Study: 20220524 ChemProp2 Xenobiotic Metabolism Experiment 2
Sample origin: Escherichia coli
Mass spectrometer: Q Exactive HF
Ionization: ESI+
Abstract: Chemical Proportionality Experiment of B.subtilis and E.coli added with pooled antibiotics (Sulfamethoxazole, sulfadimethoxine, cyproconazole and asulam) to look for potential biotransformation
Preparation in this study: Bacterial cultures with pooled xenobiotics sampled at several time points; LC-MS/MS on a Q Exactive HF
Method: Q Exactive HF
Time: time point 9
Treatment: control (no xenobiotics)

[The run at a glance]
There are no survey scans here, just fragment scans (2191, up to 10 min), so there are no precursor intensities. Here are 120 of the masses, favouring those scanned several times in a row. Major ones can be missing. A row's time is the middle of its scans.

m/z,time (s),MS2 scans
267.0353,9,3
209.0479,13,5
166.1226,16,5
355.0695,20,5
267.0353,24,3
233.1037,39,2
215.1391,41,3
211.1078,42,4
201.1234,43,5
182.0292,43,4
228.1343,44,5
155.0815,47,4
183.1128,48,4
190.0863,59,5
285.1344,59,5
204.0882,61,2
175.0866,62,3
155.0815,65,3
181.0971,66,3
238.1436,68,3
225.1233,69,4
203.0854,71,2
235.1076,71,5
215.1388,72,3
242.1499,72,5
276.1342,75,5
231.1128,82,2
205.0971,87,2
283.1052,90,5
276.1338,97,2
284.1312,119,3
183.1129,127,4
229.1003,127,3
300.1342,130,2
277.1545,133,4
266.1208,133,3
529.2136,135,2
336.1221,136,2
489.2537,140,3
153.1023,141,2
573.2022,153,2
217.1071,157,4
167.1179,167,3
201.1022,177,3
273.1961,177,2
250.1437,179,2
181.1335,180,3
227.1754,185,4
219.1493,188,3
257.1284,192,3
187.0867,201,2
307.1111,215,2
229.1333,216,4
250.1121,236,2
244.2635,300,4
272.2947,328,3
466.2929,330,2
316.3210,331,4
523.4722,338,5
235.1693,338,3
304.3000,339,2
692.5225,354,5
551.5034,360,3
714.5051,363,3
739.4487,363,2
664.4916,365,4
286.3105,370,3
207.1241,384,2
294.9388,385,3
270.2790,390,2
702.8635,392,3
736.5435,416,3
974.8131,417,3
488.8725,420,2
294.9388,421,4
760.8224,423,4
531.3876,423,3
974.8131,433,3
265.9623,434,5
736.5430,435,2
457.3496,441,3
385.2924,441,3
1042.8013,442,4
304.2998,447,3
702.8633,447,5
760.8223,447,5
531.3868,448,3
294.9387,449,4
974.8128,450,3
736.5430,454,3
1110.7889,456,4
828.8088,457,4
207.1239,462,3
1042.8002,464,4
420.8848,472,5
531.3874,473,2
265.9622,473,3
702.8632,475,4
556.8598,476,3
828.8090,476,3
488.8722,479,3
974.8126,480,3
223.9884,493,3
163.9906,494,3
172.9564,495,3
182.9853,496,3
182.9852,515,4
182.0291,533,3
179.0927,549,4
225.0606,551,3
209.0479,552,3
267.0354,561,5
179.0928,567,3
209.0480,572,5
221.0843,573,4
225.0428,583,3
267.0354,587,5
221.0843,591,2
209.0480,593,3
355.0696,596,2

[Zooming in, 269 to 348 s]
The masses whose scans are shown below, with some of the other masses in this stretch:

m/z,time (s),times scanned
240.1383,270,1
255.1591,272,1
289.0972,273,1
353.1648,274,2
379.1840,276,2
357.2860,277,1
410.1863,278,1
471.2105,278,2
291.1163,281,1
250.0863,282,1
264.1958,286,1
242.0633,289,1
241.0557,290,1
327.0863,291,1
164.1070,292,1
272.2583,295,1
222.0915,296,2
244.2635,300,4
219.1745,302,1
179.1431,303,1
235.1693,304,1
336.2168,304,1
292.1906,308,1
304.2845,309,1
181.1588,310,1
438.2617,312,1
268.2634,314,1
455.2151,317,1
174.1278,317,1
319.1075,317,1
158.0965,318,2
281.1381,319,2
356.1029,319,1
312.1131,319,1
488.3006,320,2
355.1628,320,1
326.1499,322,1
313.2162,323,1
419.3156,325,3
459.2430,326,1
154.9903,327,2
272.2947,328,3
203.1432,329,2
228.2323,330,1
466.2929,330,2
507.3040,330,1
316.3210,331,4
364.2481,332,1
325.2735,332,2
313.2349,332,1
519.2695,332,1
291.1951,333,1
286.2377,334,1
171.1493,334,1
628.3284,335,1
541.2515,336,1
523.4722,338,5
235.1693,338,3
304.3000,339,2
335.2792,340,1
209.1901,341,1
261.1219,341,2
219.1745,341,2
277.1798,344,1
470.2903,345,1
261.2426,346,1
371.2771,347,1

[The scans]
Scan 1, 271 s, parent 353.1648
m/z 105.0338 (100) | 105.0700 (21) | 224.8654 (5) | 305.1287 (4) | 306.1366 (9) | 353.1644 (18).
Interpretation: Best ion formula, uncertain: C24H21N2O+. Estimated probability 0.64.
Peaks:
  353.1644 C24H21N2O+ precursor
  105.0700 C8H9+
  105.0338 C7H5O+

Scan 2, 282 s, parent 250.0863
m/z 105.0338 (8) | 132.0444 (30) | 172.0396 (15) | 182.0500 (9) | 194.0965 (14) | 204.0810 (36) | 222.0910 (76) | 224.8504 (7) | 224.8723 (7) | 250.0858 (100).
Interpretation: Composition C16H12NO2+; not identified further. Estimated probability 1.00.
Peaks:
  250.0858 C16H12NO2+ precursor
  222.0910 C15H12NO+ loss of CO
  204.0810 C15H10N+ loss of CH2O2
  194.0965 C14H12N+ loss of C2O2
  172.0396 C10H6NO2+ loss of C6H6
  132.0444 C8H6NO+
  105.0338 C7H5O+

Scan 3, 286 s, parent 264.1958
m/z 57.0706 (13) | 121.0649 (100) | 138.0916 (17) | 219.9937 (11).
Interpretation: Best structure, with high confidence: N-[2-(4-hydroxyphenyl)ethyl]octanamide, CCCCCCCC(=O)NCCc1ccc(O)cc1 (C16H25NO2, [M+H]+). Estimated probability 0.91. Class: Phenols.
Peaks:
  138.0916 C8H12NO+
  121.0649 C8H9O+
  57.0706 C4H9+ (*CCCC)
Candidates for C16H25NO2 [M+H]+, with the chance of each:
  N-[2-(4-hydroxyphenyl)ethyl]octanamide, CCCCCCCC(=O)NCCc1ccc(O)cc1 (0.91)
  something else (0.09)

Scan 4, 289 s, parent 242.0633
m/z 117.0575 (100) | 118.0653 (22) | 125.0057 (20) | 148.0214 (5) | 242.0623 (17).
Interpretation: Ion C14H12NOS+, likely [M+H]+ of C14H11NOS; structure open. Estimated probability 0.99.
Peaks:
  242.0623 C14H12NOS+ precursor
  148.0214 C8H6NS+ loss of C6H6O
  125.0057 C6H5OS+
  118.0653 C8H8N+
  117.0575 C8H7N+•
Candidates for C14H11NOS [M+H]+, with the chance of each:
  4-(1H-indol-3-yl-sulfanyl)phenol, Oc1ccc(Sc2c[nH]c3ccccc23)cc1 (0.21)
  Oc1ccccc1Sc1c[nH]c2ccccc12 (in silico) (0.15)
  something else (0.64)

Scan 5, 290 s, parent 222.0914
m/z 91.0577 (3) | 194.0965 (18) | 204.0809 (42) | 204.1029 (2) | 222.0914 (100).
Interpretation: Ion C15H12NO+, likely [M+H]+ of C15H11NO; structure open. Estimated probability 0.99. Class: Indoles and derivatives.
Peaks:
  222.0914 C15H12NO+ precursor
  204.0809 C15H10N+ loss of H2O
  194.0965 C14H12N+ loss of CO
Candidates for C15H11NO [M+H]+, with the chance of each:
  3-benzylidene-1H-indol-2-one, O=C1Nc2ccccc2C1=Cc1ccccc1 (0.21)
  10H-benzo[d][1]benzazocin-11-one, O=C1C=c2ccccc2=Cc2ccccc2N1 (0.19)
  something else (0.60)

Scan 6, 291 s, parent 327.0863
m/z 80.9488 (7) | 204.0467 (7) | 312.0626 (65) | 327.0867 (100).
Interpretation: Ion C18H15O6+, likely [M+H]+ of C18H14O6; structure open. Estimated probability 0.97.
Peaks:
  327.0867 C18H15O6+ precursor
  312.0626 C17H12O6+•
Candidates for C18H14O6 [M+H]+, with the chance of each:
  COc1ccc(-c2cc(=O)c3c(OC)c4c(cc3o2)OCO4)cc1 (in silico) (0.15)
  something else (0.85)

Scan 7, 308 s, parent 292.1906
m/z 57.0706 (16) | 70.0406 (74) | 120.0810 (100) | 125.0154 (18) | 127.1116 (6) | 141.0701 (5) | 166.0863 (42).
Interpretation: [M+H]+ of C17H25NO3; best candidate, uncertain: Phe-C8:0, CCCCCCCC(=O)NC(Cc1ccccc1)C(=O)O. Estimated probability 0.68. Class: Carboxylic acids and derivatives.
Peaks:
  166.0863 C9H12NO2+
  141.0701 C11H9+
  127.1116 C8H15O+
  120.0810 C8H10N+
  57.0706 C4H9+
Candidates for C17H25NO3 [M+H]+, with the chance of each:
  Phe-C8:0, CCCCCCCC(=O)NC(Cc1ccccc1)C(=O)O (0.68)
  something else (0.32)

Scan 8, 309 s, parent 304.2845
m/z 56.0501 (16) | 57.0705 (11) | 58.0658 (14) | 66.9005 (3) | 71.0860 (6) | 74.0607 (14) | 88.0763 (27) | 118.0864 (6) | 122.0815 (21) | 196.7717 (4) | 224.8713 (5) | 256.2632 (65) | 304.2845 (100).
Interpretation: [M+H]+ of C17H37NO3; a weak lead is N,N-bis(2-hydroxyethyl)tridecan-1-amine oxide, CCCCCCCCCCCCC[N+]([O-])(CCO)CCO or something close to it. Estimated probability 0.55. Class: Organonitrogen compounds.
Peaks:
  304.2845 C17H38NO3+ precursor
  256.2632 C16H34NO+ loss of CH4O2
  122.0815 C4H12NO3+
  118.0864 C5H12NO2+
  88.0763 C4H10NO+
  74.0607 C3H8NO+
  71.0860 C5H11+
  58.0658 C3H8N+
  57.0705 C4H9+
  56.0501 C3H6N+

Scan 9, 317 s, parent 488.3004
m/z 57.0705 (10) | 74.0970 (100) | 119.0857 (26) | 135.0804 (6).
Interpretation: Best ion formula, uncertain: C28H42NO6+. This scan alone may not settle the call. Estimated probability 0.71.
Peaks:
  135.0804 C9H11O+
  119.0857 C9H11+
  74.0970 C4H12N+
  57.0705 C4H9+

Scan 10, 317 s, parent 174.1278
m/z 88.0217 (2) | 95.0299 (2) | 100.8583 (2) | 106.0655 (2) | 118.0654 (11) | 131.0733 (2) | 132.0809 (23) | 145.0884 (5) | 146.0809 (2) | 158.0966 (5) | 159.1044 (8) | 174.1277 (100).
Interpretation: Likely 2,2,4-Trimethyl-1,2-dihydroquinoline, CC1=CC(C)(C)Nc2ccccc21 (C12H15N, [M+H]+). Estimated probability 0.85.
Peaks:
  174.1277 C12H16N+ precursor
  159.1044 C11H13N+•
  158.0966 C11H12N+ loss of CH4
  145.0884 C10H11N+•
  132.0809 C9H10N+ loss of C3H6
  131.0733 C9H9N+•
  118.0654 C8H8N+ loss of C4H8
  106.0655 C7H8N+ loss of C5H8
Candidates for C12H15N [M+H]+, with the chance of each:
  2,2,4-Trimethyl-1,2-dihydroquinoline, CC1=CC(C)(C)Nc2ccccc21 (0.85)
  something else (0.15)

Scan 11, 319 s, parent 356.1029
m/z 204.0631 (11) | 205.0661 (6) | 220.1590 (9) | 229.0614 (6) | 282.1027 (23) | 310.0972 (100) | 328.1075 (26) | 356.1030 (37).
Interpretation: Likely Pityriacitrin B, O=C(O)c1cc2c([nH]c3ccccc32)c(C(=O)c2c[nH]c3ccccc23)n1 (C21H13N3O3, [M+H]+). Estimated probability 0.73. Class: Harmala alkaloids.
Peaks:
  356.1030 C21H14N3O3+ precursor
  328.1075 C20H14N3O2+ loss of CO
  310.0972 C20H12N3O+ loss of CH2O2
  282.1027 C19H12N3+ loss of C2H2O3
  229.0614 C12H9N2O3+
Candidates for C21H13N3O3 [M+H]+, with the chance of each:
  Pityriacitrin B, O=C(O)c1cc2c([nH]c3ccccc32)c(C(=O)c2c[nH]c3ccccc23)n1 (0.73)
  something else (0.27)

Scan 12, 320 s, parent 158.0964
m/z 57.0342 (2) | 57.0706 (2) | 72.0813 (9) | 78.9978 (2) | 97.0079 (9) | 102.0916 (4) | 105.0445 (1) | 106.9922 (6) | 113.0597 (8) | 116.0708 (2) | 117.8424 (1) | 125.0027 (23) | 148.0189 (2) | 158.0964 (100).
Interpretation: Best ion formula, uncertain: C11H12N+. May be an in-source fragment.

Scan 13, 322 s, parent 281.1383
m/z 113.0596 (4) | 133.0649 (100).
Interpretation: Ion C15H21O5+, likely [M+H]+ of C15H20O5; structure open. Estimated probability 0.90.
Peaks:
  133.0649 C9H9O+
  113.0596 C6H9O2+

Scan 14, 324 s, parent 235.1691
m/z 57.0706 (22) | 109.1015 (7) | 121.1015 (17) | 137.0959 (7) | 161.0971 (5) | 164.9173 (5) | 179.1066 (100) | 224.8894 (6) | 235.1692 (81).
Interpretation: Ion C15H23O2+, likely [M+H]+ of C15H22O2; structure open. Estimated probability 0.89.
Peaks:
  235.1692 C15H23O2+ precursor
  179.1066 C11H15O2+ loss of C4H8
  161.0971 C11H13O+ loss of C4H10O
  137.0959 C9H13O+ loss of C6H10O
  121.1015 C9H13+
  109.1015 C8H13+
  57.0706 C4H9+
Candidates for C15H22O2 [M+H]+, with the chance of each:
  3,5-Ditert-butyl-4-hydroxybenzaldehyde, CC(C)(C)c1cc(C=O)cc(C(C)(C)C)c1O (0.13)
  butyl 4-(2-methylpropyl)benzoate, CCCCOC(=O)c1ccc(CC(C)C)cc1 (0.05)
  butyl 4-tert-butylbenzoate, CCCCOC(=O)c1ccc(C(C)(C)C)cc1 (0.03)
  something else (0.79)

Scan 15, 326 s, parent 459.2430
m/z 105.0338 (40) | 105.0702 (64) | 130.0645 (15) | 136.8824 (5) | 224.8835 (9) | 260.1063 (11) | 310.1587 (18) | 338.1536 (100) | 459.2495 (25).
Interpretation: Formula candidates: C32H31N2O+, score 0.75. If right, neutral C32H30N2O, [M+H]+. If C32H31N2O+: peaks explained: 338.1536 C24H20NO+, 310.1587 C23H20N+, 260.1063 C18H14NO+, 130.0645 C9H8N+, 105.0702 C8H9+, 105.0338 C7H5O+.

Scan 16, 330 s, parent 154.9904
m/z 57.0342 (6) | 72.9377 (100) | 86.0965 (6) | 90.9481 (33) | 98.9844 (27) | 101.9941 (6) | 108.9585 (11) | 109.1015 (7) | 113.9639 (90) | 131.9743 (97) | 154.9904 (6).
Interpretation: Reads as inorganic or metal-containing ion. Estimated probability 0.80.

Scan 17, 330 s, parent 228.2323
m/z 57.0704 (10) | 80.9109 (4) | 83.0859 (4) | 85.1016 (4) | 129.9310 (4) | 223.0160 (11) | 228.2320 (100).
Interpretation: Composition C14H30NO+; not identified further.

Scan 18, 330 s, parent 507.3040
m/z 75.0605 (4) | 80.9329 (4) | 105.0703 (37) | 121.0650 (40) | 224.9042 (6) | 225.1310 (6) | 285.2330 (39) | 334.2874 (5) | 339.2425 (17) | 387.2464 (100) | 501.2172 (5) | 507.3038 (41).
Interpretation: Fragments with one fitting formula: 121.0650 C8H9O+, 105.0703 C8H9+. Formula candidates: C31H43N2O2S+, score 0.14.

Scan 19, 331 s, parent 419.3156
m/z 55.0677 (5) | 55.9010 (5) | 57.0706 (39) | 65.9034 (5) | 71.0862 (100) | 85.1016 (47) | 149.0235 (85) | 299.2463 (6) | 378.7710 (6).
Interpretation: Ion C26H43O4+, likely [M+H]+ of C26H42O4; structure open. Estimated probability 0.97. Class: Benzene and substituted derivatives.
Peaks:
  149.0235 C8H5O3+
  85.1016 C6H13+
  71.0862 C5H11+
  57.0706 C4H9+

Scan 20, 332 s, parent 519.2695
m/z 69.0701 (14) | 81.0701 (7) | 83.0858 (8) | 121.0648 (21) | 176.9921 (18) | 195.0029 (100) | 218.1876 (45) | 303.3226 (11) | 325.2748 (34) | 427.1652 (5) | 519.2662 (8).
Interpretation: Ion C23H45NaO9P+, likely [M+Na]+ of C23H45O9P; structure open. Estimated probability 0.90. Class: Glycerophospholipids.
Peaks:
  519.2662 C23H45NaO9P+ precursor
  325.2748 C20H37O3+
  195.0029 C3H9NaO6P+
  176.9921 C3H7NaO5P+
  121.0648 C8H9O+
  83.0858 C6H11+
  81.0701 C6H9+
  69.0701 C5H9+

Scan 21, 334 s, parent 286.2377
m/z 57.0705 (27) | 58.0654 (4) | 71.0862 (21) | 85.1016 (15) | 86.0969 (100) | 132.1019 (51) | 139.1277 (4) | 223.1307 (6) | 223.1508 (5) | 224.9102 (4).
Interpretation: [M+H]+ of C16H31NO3; a weak lead is 2-(decanoylamino)hexanoic acid, CCCCCCCCCC(=O)NC(CCCC)C(=O)O or something close to it. Estimated probability 0.51.
Peaks:
  132.1019 C6H14NO2+
  86.0969 C5H12N+
  85.1016 C6H13+
  71.0862 C5H11+
  58.0654 C3H8N+
  57.0705 C4H9+

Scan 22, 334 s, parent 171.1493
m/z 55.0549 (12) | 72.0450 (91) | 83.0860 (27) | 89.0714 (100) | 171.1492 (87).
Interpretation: Ion C9H19N2O+, likely [M+H]+ of C9H18N2O; structure open. Estimated probability 0.90.
Peaks:
  171.1492 C9H19N2O+ precursor
  89.0714 C3H9N2O+ loss of C6H10
  83.0860 C6H11+ loss of C3H8N2O
  72.0450 C3H6NO+ loss of C6H13N
  55.0549 C4H7+
Candidates for C9H18N2O [M+H]+, with the chance of each:
  3-Cyclohexyl-1,1-dimethylurea, CN(C)C(=O)NC1CCCCC1 (0.28)
  something else (0.72)

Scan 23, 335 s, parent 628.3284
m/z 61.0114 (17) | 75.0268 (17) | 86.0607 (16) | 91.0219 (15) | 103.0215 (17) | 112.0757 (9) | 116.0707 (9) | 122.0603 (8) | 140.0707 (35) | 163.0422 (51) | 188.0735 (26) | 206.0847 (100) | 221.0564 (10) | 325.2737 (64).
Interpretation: Fragments with one fitting formula: 140.0707 C7H10NO2+, 122.0603 C7H8NO+, 116.0707 C5H10NO2+, 112.0757 C6H10NO+.

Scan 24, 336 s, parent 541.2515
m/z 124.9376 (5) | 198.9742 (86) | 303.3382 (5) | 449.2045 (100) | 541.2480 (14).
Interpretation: Comes out with scan 20, and the two masses fit one molecule, C23H45O9P, as [M+Na]+ there and [M+2Na-H]+ here. Going by this scan only: Formula candidates: C27H38N2NaO8+, score 0.14.

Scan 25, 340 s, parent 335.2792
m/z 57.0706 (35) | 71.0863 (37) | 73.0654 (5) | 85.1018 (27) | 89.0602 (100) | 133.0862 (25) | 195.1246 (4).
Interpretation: [M+H]+ of C18H38O5; a weak lead is 2-[2-[2-(2-decoxyethoxy)ethoxy]ethoxy]ethanol, CCCCCCCCCCOCCOCCOCCOCCO or something close to it. Estimated probability 0.69. Class: Organooxygen compounds.
Peaks:
  85.1018 C6H13+
  73.0654 C4H9O+
  71.0863 C5H11+
  57.0706 C4H9+

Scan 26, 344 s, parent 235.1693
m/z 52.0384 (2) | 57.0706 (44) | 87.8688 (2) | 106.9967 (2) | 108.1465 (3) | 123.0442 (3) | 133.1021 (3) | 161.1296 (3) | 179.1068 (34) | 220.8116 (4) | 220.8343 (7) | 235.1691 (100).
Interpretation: Likely 3,5-Ditert-butyl-4-hydroxybenzaldehyde, CC(C)(C)c1cc(C=O)cc(C(C)(C)C)c1O (C15H22O2, [M+H]+). Estimated probability 0.86.
Peaks:
  235.1691 C15H23O2+ precursor
  179.1068 C11H15O2+ (*c1cc(C=O)cc(C(C)(C)C)c1O)
  133.1021 C10H13+
  123.0442 C7H7O2+
  57.0706 C4H9+ (*C(C)(C)C)
Candidates for C15H22O2 [M+H]+, with the chance of each:
  3,5-Ditert-butyl-4-hydroxybenzaldehyde, CC(C)(C)c1cc(C=O)cc(C(C)(C)C)c1O (0.86)
  3,5-Di-tert-butylsalicylaldehyde, CC(C)(C)c1cc(C=O)c(O)c(C(C)(C)C)c1 (0.06)
  something else (0.08)

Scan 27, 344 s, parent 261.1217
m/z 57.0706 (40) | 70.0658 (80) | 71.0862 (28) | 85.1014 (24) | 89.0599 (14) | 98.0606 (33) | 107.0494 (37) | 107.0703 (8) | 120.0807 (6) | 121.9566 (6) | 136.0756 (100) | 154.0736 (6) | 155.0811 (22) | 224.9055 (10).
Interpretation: Fragments with one fitting formula: 136.0756 C8H10NO+, 120.0807 C8H10N+, 107.0703 C4H11O3+, 107.0494 C7H7O+, 98.0606 C5H8NO+, 89.0599 C4H9O2+, 85.1014 C6H13+, 70.0658 C4H8N+. Possible markers: 136.0756 (tyrosine immonium), 70.0658 (proline immonium).

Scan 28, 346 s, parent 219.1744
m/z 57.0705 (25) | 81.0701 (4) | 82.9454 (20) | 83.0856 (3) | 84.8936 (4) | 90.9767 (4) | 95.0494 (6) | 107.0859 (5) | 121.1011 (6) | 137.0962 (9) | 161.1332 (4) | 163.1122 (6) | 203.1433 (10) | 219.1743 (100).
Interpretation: Losses from the precursor: C4H8 to 163.1122. Fragments with one fitting formula: 163.1122 C11H15O+, 161.1332 C12H17+, 137.0962 C9H13O+, 121.1011 C9H13+, 107.0859 C8H11+, 95.0494 C6H7O+, 83.0856 C6H11+, 81.0701 C6H9+, 57.0705 C4H9+.

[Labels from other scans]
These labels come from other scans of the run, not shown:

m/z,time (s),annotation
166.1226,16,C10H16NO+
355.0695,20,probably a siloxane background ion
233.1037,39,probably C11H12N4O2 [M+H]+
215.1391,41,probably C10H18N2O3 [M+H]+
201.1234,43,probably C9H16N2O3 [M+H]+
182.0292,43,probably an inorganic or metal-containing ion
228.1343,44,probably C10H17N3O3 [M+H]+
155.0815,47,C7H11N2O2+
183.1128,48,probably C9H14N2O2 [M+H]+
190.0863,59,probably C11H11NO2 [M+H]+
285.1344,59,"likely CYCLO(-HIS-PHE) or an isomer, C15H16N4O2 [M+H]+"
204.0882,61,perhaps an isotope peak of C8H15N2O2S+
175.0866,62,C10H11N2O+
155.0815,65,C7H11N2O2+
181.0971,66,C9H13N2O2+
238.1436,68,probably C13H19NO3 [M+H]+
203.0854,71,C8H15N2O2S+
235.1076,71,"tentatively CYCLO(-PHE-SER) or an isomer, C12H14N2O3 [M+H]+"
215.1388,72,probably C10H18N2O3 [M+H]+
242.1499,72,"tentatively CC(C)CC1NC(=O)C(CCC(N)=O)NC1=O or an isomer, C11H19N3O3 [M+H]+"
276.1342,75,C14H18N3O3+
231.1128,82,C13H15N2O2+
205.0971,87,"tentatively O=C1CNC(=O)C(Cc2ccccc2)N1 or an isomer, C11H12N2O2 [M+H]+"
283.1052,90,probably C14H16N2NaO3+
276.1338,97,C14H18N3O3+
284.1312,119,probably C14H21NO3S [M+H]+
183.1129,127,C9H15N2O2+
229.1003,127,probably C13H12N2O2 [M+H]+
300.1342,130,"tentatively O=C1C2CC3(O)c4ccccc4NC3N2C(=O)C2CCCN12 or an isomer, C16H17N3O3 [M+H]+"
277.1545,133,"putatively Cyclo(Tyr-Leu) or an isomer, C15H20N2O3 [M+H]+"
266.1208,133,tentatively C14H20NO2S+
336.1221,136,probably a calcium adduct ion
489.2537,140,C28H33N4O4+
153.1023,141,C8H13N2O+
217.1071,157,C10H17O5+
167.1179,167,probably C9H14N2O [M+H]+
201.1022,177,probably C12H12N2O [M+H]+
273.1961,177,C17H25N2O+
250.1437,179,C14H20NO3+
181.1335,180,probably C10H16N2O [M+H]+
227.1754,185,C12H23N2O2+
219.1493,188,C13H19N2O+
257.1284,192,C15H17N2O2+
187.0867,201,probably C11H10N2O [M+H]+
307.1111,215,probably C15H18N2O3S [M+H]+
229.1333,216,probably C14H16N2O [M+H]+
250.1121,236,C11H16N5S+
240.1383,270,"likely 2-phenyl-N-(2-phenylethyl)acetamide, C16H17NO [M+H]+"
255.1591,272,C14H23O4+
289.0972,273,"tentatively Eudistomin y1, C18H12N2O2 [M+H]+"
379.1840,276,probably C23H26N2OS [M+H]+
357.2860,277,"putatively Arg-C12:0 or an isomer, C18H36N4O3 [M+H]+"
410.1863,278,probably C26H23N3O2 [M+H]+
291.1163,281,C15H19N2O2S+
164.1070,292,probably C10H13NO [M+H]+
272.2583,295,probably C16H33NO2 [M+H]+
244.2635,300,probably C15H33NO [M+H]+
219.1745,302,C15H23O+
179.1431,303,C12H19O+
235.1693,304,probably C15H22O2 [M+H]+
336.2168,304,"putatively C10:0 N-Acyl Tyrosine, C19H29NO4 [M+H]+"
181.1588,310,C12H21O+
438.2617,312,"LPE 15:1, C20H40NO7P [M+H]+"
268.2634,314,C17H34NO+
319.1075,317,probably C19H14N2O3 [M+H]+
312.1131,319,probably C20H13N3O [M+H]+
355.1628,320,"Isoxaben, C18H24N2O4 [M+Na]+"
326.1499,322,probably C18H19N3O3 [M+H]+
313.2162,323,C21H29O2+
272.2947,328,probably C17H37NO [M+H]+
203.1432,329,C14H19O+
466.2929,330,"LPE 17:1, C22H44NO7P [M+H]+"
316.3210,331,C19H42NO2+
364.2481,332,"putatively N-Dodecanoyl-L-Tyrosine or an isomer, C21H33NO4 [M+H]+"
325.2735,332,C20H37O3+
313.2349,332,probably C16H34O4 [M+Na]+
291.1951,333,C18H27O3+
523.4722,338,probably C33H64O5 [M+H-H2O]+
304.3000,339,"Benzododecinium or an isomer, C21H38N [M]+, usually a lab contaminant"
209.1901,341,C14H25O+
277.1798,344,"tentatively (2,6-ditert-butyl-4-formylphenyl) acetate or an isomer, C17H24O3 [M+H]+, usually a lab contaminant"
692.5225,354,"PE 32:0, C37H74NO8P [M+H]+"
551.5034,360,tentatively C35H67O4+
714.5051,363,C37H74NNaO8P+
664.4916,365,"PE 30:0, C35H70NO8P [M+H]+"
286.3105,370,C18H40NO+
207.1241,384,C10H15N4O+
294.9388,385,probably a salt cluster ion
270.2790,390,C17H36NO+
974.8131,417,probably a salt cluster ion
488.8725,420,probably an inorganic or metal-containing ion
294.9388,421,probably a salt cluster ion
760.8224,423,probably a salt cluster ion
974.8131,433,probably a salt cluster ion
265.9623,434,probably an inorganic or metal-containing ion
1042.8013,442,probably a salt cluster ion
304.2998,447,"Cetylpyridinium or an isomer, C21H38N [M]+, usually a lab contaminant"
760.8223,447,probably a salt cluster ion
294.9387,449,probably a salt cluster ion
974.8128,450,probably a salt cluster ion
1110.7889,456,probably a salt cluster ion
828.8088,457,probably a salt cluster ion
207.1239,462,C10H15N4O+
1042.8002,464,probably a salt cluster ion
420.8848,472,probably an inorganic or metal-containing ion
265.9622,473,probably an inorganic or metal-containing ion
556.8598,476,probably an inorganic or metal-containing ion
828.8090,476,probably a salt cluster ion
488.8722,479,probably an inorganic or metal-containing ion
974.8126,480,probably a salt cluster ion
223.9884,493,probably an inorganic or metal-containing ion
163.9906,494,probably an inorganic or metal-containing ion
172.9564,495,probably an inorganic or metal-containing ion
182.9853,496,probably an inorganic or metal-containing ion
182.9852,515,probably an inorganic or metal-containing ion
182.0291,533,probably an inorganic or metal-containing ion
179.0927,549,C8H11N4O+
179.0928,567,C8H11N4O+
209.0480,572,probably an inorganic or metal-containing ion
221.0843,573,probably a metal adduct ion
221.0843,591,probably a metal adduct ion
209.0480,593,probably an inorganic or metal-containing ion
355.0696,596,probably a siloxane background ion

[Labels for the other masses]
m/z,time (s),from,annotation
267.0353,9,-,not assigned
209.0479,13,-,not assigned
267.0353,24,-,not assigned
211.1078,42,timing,probably [M+H-NH3]+ of the molecule that gives 228.1343 (C10H17N3O3)
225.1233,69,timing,probably [M+H-NH3]+ of the molecule that gives 242.1499 (tentatively CC(C)CC1NC(=O)C(CCC(N)=O)NC1=O or an isomer)
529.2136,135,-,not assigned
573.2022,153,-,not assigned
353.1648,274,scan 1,tentatively C24H21N2O+
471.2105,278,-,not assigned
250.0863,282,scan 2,C16H12NO2+
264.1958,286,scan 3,"N-[2-(4-hydroxyphenyl)ethyl]octanamide, C16H25NO2 [M+H]+"
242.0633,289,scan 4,probably C14H11NOS [M+H]+
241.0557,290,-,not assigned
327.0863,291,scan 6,probably C18H14O6 [M+H]+
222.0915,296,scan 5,probably C15H11NO [M+H]+
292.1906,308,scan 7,"tentatively Phe-C8:0, C17H25NO3 [M+H]+"
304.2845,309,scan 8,"tentatively N,N-bis(2-hydroxyethyl)tridecan-1-amine oxide or an isomer, C17H37NO3 [M+H]+, usually a lab contaminant"
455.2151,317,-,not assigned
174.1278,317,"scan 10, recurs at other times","likely 2,2,4-Trimethyl-1,2-dihydroquinoline, C12H15N [M+H]+, usually a lab contaminant (perhaps background, or a peak's tail)"
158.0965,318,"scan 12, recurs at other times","tentatively C11H12N+ (perhaps background, or a peak's tail)"
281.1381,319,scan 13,probably C15H20O5 [M+H]+
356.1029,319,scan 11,"likely Pityriacitrin B, C21H13N3O3 [M+H]+"
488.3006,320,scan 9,tentatively C28H42NO6+
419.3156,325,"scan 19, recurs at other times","probably C26H42O4 [M+H]+ (perhaps background, or a peak's tail)"
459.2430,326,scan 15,not assigned
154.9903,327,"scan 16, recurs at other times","probably an inorganic or metal-containing ion (perhaps background, or a peak's tail)"
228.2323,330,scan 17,probably C14H30NO+
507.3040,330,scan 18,not assigned
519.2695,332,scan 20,probably C23H45O9P [M+Na]+
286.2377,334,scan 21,"tentatively 2-(decanoylamino)hexanoic acid or an isomer, C16H31NO3 [M+H]+"
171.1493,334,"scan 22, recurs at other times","probably C9H18N2O [M+H]+ (perhaps background, or a peak's tail)"
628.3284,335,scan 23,not assigned
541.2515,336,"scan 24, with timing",probably [M+2Na-H]+ of the molecule that gives 519.2695 (C23H45O9P)
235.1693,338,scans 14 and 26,"likely 3,5-Ditert-butyl-4-hydroxybenzaldehyde, C15H22O2 [M+H]+, usually a lab contaminant"
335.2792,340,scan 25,"tentatively 2-[2-[2-(2-decoxyethoxy)ethoxy]ethoxy]ethanol or an isomer, C18H38O5 [M+H]+, usually a lab contaminant"
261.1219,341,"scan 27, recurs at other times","not assigned (perhaps background, or a peak's tail)"
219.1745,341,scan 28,not assigned
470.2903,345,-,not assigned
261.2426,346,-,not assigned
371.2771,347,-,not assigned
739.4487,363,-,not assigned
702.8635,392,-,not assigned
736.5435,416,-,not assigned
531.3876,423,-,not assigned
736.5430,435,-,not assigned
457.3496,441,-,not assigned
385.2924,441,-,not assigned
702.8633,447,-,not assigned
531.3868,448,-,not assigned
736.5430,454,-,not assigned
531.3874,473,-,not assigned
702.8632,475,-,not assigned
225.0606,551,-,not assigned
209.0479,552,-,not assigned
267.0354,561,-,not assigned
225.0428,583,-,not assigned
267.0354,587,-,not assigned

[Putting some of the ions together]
- At 44 s, 2 masses probably come from one molecule, C10H17N3O3: 228.1343 [M+H]+ and 211.1078 [M+H-NH3]+.
- At 72 s, 2 masses probably come from one molecule, tentatively CC(C)CC1NC(=O)C(CCC(N)=O)NC1=O or an isomer (C11H19N3O3): 242.1499 [M+H]+ and 225.1233 [M+H-NH3]+.
- At 332 s, 2 masses probably come from one molecule, C23H45O9P: 519.2695 [M+Na]+ and 541.2515 [M+2Na-H]+.